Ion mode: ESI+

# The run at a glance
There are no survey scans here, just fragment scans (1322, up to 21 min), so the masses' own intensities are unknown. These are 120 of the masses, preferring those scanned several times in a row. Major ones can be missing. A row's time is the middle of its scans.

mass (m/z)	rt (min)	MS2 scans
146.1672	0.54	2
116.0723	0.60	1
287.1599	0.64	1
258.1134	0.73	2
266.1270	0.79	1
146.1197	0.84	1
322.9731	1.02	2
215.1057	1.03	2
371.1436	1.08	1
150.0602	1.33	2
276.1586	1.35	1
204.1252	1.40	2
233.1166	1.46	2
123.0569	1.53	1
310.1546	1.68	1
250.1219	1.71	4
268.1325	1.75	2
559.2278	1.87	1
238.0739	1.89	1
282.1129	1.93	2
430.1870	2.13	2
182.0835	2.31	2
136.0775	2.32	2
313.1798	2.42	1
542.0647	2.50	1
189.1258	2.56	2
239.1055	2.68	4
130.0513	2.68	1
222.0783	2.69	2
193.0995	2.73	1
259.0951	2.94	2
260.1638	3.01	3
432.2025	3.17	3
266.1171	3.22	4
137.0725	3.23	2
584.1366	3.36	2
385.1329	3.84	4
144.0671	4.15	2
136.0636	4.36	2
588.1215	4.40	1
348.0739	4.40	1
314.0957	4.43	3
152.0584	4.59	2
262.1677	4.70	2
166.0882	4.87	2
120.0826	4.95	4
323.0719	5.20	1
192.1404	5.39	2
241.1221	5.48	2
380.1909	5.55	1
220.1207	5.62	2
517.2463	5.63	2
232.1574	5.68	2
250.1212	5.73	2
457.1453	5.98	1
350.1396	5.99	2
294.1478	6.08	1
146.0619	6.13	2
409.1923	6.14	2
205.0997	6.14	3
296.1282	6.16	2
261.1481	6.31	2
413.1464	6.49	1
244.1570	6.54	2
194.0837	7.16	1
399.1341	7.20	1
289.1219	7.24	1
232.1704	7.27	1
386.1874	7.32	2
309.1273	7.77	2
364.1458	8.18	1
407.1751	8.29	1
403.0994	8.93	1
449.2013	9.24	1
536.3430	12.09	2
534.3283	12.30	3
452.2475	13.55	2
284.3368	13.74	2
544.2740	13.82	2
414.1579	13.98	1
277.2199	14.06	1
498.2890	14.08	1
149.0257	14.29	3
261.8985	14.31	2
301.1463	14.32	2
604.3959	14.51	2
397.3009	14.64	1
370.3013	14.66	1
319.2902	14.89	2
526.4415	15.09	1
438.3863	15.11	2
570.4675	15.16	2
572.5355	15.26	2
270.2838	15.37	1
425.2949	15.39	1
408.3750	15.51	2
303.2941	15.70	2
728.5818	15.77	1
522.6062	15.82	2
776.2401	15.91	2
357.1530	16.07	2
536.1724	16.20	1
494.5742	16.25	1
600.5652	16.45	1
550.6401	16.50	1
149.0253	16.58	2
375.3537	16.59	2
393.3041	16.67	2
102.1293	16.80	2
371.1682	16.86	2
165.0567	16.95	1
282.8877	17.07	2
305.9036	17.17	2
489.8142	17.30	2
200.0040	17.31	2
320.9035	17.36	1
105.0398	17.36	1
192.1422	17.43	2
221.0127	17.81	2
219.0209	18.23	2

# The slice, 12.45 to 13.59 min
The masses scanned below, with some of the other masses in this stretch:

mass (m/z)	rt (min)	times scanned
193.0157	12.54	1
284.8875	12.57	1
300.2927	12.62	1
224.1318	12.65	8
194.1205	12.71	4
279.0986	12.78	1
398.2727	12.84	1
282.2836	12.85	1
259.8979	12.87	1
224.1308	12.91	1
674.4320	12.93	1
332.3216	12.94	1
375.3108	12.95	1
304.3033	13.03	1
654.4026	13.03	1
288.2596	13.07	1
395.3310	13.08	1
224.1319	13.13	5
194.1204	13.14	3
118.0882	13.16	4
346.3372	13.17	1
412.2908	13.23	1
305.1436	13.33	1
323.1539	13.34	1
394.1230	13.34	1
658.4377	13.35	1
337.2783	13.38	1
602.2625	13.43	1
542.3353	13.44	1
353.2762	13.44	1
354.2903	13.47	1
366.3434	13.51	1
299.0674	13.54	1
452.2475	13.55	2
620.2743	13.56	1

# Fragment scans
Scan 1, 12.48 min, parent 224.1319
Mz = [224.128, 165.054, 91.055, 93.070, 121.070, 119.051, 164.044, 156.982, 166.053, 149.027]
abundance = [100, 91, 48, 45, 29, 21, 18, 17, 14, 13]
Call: Best ion formula, uncertain: C12H18NO3+. Estimated probability 0.77.
Peaks: 91.055 C7H7+; 93.070 C7H9+; 119.051 C8H7O+; 165.054 C9H9O3+ (loss of C3H9N); 224.128 C12H18NO3+ (precursor)

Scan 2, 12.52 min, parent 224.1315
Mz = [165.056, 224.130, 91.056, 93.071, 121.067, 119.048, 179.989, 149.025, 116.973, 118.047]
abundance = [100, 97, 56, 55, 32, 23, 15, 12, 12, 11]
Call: Best ion formula, uncertain: C12H18NO3+. Estimated probability 0.80.
Peaks: 91.056 C7H7+; 93.071 C7H9+; 119.048 C8H7O+; 165.056 C9H9O3+ (loss of C3H9N); 224.130 C12H18NO3+ (precursor)

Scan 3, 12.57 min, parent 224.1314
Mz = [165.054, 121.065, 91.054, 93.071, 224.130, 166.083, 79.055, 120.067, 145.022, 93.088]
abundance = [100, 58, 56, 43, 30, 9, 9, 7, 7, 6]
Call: Ion formula C12H18NO3+; adduct and structure open. Estimated probability 1.00.
Peaks: 79.055 C6H7+; 91.054 C7H7+; 93.071 C7H9+; 120.067 C4H10NO3+; 121.065 C8H9O+; 165.054 C9H9O3+ (loss of C3H9N); 224.130 C12H18NO3+ (precursor)

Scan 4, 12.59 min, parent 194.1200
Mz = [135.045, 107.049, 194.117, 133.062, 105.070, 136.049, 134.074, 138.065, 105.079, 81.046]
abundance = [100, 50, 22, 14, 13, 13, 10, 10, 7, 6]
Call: Ion formula C11H16NO2+; adduct and structure open. Estimated probability 1.00.
Peaks: 105.070 C8H9+ (loss of C3H7NO2); 107.049 C7H7O+ (loss of C4H9NO); 135.045 C8H7O2+ (loss of C3H9N); 194.117 C11H16NO2+ (precursor)

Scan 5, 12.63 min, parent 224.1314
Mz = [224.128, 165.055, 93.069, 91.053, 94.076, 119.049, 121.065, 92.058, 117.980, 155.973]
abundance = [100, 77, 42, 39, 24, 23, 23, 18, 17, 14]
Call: Best ion formula, uncertain: C12H18NO3+. Estimated probability 0.59.
Peaks: 91.053 C7H7+; 93.069 C7H9+; 119.049 C8H7O+; 121.065 C8H9O+; 165.055 C9H9O3+ (loss of C3H9N); 224.128 C12H18NO3+ (precursor)

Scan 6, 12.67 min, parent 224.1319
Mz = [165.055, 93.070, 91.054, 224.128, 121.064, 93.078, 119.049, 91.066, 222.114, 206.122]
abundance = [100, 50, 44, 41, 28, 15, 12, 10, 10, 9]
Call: Ion formula C12H18NO3+; adduct and structure open. Estimated probability 0.91.
Peaks: 91.054 C7H7+; 93.070 C7H9+; 119.049 C8H7O+; 121.064 C8H9O+; 165.055 C9H9O3+ (loss of C3H9N); 224.128 C12H18NO3+ (precursor)

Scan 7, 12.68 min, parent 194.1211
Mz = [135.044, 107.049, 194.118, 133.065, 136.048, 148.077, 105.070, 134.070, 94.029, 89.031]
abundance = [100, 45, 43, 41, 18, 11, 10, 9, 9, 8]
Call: C11H16NO2+; most likely C11H15NO2 as [M+H]+. No structure assigned. Estimated probability 0.81.
Peaks: 94.029 C5H4NO+; 105.070 C8H9+ (loss of C3H7NO2); 107.049 C7H7O+ (loss of C4H9NO); 133.065 C9H9O+ (loss of C2H7NO); 135.044 C8H7O2+ (loss of C3H9N); 148.077 C9H10NO+ (loss of C2H6O); 194.118 C11H16NO2+ (precursor)

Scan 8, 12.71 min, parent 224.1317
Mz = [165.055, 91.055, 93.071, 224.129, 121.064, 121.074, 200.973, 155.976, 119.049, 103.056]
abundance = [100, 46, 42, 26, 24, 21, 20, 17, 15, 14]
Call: Best ion formula, uncertain: C12H18NO3+. Estimated probability 0.81.
Peaks: 91.055 C7H7+; 93.071 C7H9+; 103.056 C8H7+; 119.049 C8H7O+; 121.064 C8H9O+; 165.055 C9H9O3+ (loss of C3H9N); 224.129 C12H18NO3+ (precursor)

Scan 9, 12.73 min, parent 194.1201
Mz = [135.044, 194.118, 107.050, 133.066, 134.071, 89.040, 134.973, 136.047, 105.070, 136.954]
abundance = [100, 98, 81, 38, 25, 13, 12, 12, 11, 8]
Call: Ion formula C11H16NO2+; adduct and structure open. Estimated probability 0.98.
Peaks: 89.040 C7H5+; 105.070 C8H9+ (loss of C3H7NO2); 107.050 C7H7O+ (loss of C4H9NO); 133.066 C9H9O+ (loss of C2H7NO); 135.044 C8H7O2+ (loss of C3H9N); 194.118 C11H16NO2+ (precursor)

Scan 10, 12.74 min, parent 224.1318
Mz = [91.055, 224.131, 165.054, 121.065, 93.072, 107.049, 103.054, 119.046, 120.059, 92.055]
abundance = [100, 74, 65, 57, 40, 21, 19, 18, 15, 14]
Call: Best ion formula, uncertain: C12H18NO3+. Estimated probability 0.86.
Peaks: 91.055 C7H7+; 93.072 C7H9+; 103.054 C8H7+; 107.049 C7H7O+; 121.065 C8H9O+; 165.054 C9H9O3+ (loss of C3H9N); 224.131 C12H18NO3+ (precursor)

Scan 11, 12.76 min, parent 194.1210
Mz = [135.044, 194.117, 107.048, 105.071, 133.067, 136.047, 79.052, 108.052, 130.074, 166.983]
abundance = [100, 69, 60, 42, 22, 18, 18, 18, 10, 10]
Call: Best ion formula, uncertain: C11H16NO2+. Estimated probability 0.86.
Peaks: 105.071 C8H9+ (loss of C3H7NO2); 107.048 C7H7O+ (loss of C4H9NO); 135.044 C8H7O2+ (loss of C3H9N); 194.117 C11H16NO2+ (precursor)

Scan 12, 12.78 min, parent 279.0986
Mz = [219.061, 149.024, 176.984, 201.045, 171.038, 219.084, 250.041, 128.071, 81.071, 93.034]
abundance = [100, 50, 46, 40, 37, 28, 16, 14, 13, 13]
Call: Low-mass fragments fit 81.071 C6H9+. No confident formula. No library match.

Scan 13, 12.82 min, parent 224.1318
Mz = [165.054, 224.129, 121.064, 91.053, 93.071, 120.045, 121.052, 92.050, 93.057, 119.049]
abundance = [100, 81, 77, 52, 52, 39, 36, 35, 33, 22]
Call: Best ion formula, uncertain: C12H18NO3+. Estimated probability 0.64.
Peaks: 91.053 C7H7+; 92.050 C6H6N+; 93.071 C7H9+; 119.049 C8H7O+; 120.045 C7H6NO+; 121.064 C8H9O+; 165.054 C9H9O3+ (loss of C3H9N)

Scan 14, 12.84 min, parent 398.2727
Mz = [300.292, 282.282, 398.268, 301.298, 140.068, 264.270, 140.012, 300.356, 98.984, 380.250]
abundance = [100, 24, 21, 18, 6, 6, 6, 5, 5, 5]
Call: Likely the lipid SPBP 18:0;O3 (C18H40NO6P, [M+H]+). Estimated probability 0.79.
Peaks: 98.984 H4O4P+; 300.292 C18H38NO2+ (loss of H3PO4); 398.268 C18H41NO6P+ (precursor)

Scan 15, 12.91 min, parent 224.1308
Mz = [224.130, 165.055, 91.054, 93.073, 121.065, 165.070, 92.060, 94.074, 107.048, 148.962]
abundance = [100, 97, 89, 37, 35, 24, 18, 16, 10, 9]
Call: Ion formula C12H18NO3+; adduct and structure open. Estimated probability 0.92.
Peaks: 91.054 C7H7+; 107.048 C7H7O+; 121.065 C8H9O+; 165.055 C9H9O3+ (loss of C3H9N); 224.130 C12H18NO3+ (precursor)

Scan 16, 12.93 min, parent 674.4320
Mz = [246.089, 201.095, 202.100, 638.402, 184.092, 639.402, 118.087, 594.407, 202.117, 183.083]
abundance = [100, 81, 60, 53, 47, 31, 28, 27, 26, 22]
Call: Mass differences fit 2 H2O to 638.402. Low-mass fragments fit 118.087 C5H12NO2+. No confident formula. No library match.

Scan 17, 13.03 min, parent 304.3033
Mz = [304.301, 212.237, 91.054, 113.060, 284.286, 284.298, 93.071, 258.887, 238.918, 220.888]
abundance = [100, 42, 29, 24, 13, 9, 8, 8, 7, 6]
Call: Tentatively Benzododecinium, CCCCCCCCCCCC[N+](C)(C)Cc1ccccc1 or a related isomer (C21H38N, [M]+).

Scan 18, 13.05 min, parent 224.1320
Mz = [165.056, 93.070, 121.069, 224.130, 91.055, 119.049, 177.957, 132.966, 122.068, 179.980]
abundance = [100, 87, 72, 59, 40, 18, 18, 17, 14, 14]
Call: Best ion formula, uncertain: C12H18NO3+. Estimated probability 0.61.
Peaks: 91.055 C7H7+; 93.070 C7H9+; 119.049 C8H7O+; 165.056 C9H9O3+ (loss of C3H9N); 224.130 C12H18NO3+ (precursor)

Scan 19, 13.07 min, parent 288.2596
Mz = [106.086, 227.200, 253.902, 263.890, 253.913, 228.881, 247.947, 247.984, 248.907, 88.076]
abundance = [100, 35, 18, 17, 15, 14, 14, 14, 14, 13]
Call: Low-mass fragments fit 88.076 C4H10NO+. No confident formula. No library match.

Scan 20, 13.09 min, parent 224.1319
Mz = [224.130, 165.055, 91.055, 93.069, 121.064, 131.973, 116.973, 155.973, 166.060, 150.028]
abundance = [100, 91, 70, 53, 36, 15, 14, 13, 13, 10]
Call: Best ion formula, uncertain: C12H18NO3+. Estimated probability 0.61.
Peaks: 91.055 C7H7+; 93.069 C7H9+; 121.064 C8H9O+; 165.055 C9H9O3+ (loss of C3H9N); 224.130 C12H18NO3+ (precursor)

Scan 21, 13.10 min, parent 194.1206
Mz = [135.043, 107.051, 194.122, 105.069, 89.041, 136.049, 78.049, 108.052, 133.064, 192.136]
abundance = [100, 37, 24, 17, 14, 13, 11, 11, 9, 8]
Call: Best ion formula, uncertain: C11H16NO2+. Estimated probability 0.85.
Peaks: 105.069 C8H9+ (loss of C3H7NO2); 107.051 C7H7O+ (loss of C4H9NO); 133.064 C9H9O+ (loss of C2H7NO); 135.043 C8H7O2+ (loss of C3H9N)

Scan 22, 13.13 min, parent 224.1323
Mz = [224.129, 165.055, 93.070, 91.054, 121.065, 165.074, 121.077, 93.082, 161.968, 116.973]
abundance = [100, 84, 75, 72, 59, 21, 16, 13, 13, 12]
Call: Ion formula C12H18NO3+; adduct and structure open. A better scan would help confirm this. Estimated probability 0.97.
Peaks: 91.054 C7H7+; 93.070 C7H9+; 121.065 C8H9O+; 165.055 C9H9O3+ (loss of C3H9N); 224.129 C12H18NO3+ (precursor)

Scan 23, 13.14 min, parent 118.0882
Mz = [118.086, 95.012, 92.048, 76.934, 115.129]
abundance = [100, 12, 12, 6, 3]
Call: Best ion formula, uncertain: C5H12NO2+.

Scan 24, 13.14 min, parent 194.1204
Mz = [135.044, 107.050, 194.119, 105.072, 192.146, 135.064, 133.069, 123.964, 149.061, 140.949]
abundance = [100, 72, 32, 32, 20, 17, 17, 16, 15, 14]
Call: Ion formula C11H16NO2+; adduct and structure open. Estimated probability 0.94.
Peaks: 105.072 C8H9+ (loss of C3H7NO2); 107.050 C7H7O+ (loss of C4H9NO); 135.044 C8H7O2+ (loss of C3H9N); 149.061 C9H9O2+ (loss of C2H7N); 194.119 C11H16NO2+ (precursor)

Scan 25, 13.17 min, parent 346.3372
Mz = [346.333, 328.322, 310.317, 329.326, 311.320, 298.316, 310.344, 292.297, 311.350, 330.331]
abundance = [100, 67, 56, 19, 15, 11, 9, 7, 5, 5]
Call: Best ion formula, uncertain: C20H44NO3+. A better scan would help confirm this.

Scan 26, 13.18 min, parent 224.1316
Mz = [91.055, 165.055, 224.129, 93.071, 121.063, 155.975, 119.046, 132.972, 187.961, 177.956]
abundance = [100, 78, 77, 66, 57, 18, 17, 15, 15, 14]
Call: Best ion formula, uncertain: C12H18NO3+. Estimated probability 0.85.
Peaks: 91.055 C7H7+; 93.071 C7H9+; 121.063 C8H9O+; 165.055 C9H9O3+ (loss of C3H9N); 224.129 C12H18NO3+ (precursor)

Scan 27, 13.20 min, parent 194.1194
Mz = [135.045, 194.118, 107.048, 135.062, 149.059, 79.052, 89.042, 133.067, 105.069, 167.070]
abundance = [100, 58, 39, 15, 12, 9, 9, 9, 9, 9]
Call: Ion formula C11H16NO2+; adduct and structure open. Estimated probability 0.99.
Peaks: 105.069 C8H9+ (loss of C3H7NO2); 107.048 C7H7O+ (loss of C4H9NO); 135.045 C8H7O2+ (loss of C3H9N); 149.059 C9H9O2+ (loss of C2H7N); 194.118 C11H16NO2+ (precursor)

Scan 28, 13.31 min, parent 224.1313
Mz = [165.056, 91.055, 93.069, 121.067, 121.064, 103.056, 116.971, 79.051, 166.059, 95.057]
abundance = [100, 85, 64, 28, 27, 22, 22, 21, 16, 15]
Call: Best ion formula, uncertain: C12H18NO3+. Estimated probability 0.88.
Peaks: 91.055 C7H7+; 93.069 C7H9+; 103.056 C8H7+; 121.064 C8H9O+; 165.056 C9H9O3+ (loss of C3H9N)

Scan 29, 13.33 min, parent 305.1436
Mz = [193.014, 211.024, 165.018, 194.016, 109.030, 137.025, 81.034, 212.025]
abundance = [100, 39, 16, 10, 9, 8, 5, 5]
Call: Best ion formula, uncertain: C17H21O5+. Estimated probability 0.75.
Peaks: 81.034 C5H5O+; 109.030 C6H5O2+; 137.025 C7H5O3+; 165.018 C8H5O4+; 193.014 C9H5O5+

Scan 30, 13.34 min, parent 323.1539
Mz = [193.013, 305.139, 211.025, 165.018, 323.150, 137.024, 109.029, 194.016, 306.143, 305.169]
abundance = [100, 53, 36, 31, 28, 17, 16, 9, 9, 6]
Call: C17H23O6+; most likely C17H22O6 as [M+H]+. No structure assigned. Estimated probability 0.78.
Peaks: 109.029 C6H5O2+; 137.024 C7H5O3+; 165.018 C8H5O4+; 193.013 C9H5O5+; 211.025 C9H7O6+; 305.139 C17H21O5+ (loss of H2O); 323.150 C17H23O6+ (precursor)

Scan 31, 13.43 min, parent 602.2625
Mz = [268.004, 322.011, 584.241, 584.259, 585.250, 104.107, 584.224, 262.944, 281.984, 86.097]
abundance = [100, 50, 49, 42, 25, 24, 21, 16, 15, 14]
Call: Low-mass fragments fit 104.107 C5H14NO+, 86.097 C5H12N+. No confident formula. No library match.

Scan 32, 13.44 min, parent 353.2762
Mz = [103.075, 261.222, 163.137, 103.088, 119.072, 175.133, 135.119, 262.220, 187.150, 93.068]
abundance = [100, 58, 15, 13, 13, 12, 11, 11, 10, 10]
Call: Low-mass fragments fit 135.119 C10H15+, 103.088 C4H11N2O+. No confident formula. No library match.

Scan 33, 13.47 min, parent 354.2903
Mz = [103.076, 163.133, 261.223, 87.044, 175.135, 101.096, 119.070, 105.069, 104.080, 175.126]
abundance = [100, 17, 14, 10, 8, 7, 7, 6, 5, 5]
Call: Best ion formula, uncertain: C17H40NO6+. Estimated probability 0.71.
Structure candidates for C17H36O6 [M+NH4]+, most likely first: CCCCOCCOCCOCOCCOCCOCCCC (0.45); CC(C)COCCOCCOCOCCOCCOCC(C)C (0.03); none of these (0.52)
Peaks: 87.044 C4H7O2+; 101.096 C6H13O+; 103.076 C5H11O2+; 105.069 C8H9+; 119.070 C5H11O3+; 163.133 C8H19O3+

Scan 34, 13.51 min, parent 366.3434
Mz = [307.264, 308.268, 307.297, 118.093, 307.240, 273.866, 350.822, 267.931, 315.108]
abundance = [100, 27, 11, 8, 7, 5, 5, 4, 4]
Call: Tentative formulas, best first: C23H44NO2+ 0.20. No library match.

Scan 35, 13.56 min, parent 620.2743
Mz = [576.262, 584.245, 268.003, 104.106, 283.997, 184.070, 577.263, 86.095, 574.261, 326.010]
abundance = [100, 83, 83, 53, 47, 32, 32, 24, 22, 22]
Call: Mass differences fit 2 H2O to 584.245, CH2O2 to 574.261. Low-mass fragments fit 104.106 C5H14NO+, 86.095 C5H12N+. No confident formula. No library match.

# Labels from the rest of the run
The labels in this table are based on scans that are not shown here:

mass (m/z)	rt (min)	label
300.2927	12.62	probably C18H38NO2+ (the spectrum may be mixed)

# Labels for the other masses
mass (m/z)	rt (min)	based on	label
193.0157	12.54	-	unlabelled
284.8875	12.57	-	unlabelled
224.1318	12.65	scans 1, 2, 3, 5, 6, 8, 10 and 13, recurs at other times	tentatively C12H18NO3+ (perhaps background, or a peak's tail)
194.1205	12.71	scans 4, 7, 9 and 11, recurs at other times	probably C11H15NO2 [M+H]+ (perhaps background, or a peak's tail)
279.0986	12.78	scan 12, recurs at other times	unlabelled (perhaps background, or a peak's tail)
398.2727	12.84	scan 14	likely SPBP 18:0;O3, C18H40NO6P [M+H]+
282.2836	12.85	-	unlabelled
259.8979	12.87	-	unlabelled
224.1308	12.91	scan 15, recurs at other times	C12H18NO3+ (perhaps background, or a peak's tail)
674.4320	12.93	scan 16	unlabelled
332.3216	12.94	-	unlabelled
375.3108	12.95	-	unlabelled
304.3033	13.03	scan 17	tentatively Benzododecinium or an isomer, C21H38N [M]+, usually a lab contaminant
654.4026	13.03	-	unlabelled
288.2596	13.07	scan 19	unlabelled
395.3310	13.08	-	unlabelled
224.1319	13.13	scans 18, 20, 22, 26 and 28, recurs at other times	tentatively C12H18NO3+ (perhaps background, or a peak's tail)
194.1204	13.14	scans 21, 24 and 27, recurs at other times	tentatively C11H16NO2+ (perhaps background, or a peak's tail)
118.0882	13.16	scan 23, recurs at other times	tentatively C5H12NO2+ (perhaps background, or a peak's tail)
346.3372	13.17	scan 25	tentatively C20H44NO3+
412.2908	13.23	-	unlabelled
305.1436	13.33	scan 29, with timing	probably [M+H-H2O]+ of the molecule that gives 323.1539 (C17H22O6)
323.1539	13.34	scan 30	probably C17H22O6 [M+H]+
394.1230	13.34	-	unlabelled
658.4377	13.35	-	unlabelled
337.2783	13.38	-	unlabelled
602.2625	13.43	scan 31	unlabelled
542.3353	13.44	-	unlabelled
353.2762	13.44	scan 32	unlabelled
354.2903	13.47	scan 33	tentatively C17H40NO6+
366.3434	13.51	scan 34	unlabelled
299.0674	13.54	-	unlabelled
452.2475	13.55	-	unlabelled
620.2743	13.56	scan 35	unlabelled

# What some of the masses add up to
- At 13.34 min, 2 masses probably come from one molecule, C17H22O6: 323.1539 [M+H]+ and 305.1436 [M+H-H2O]+.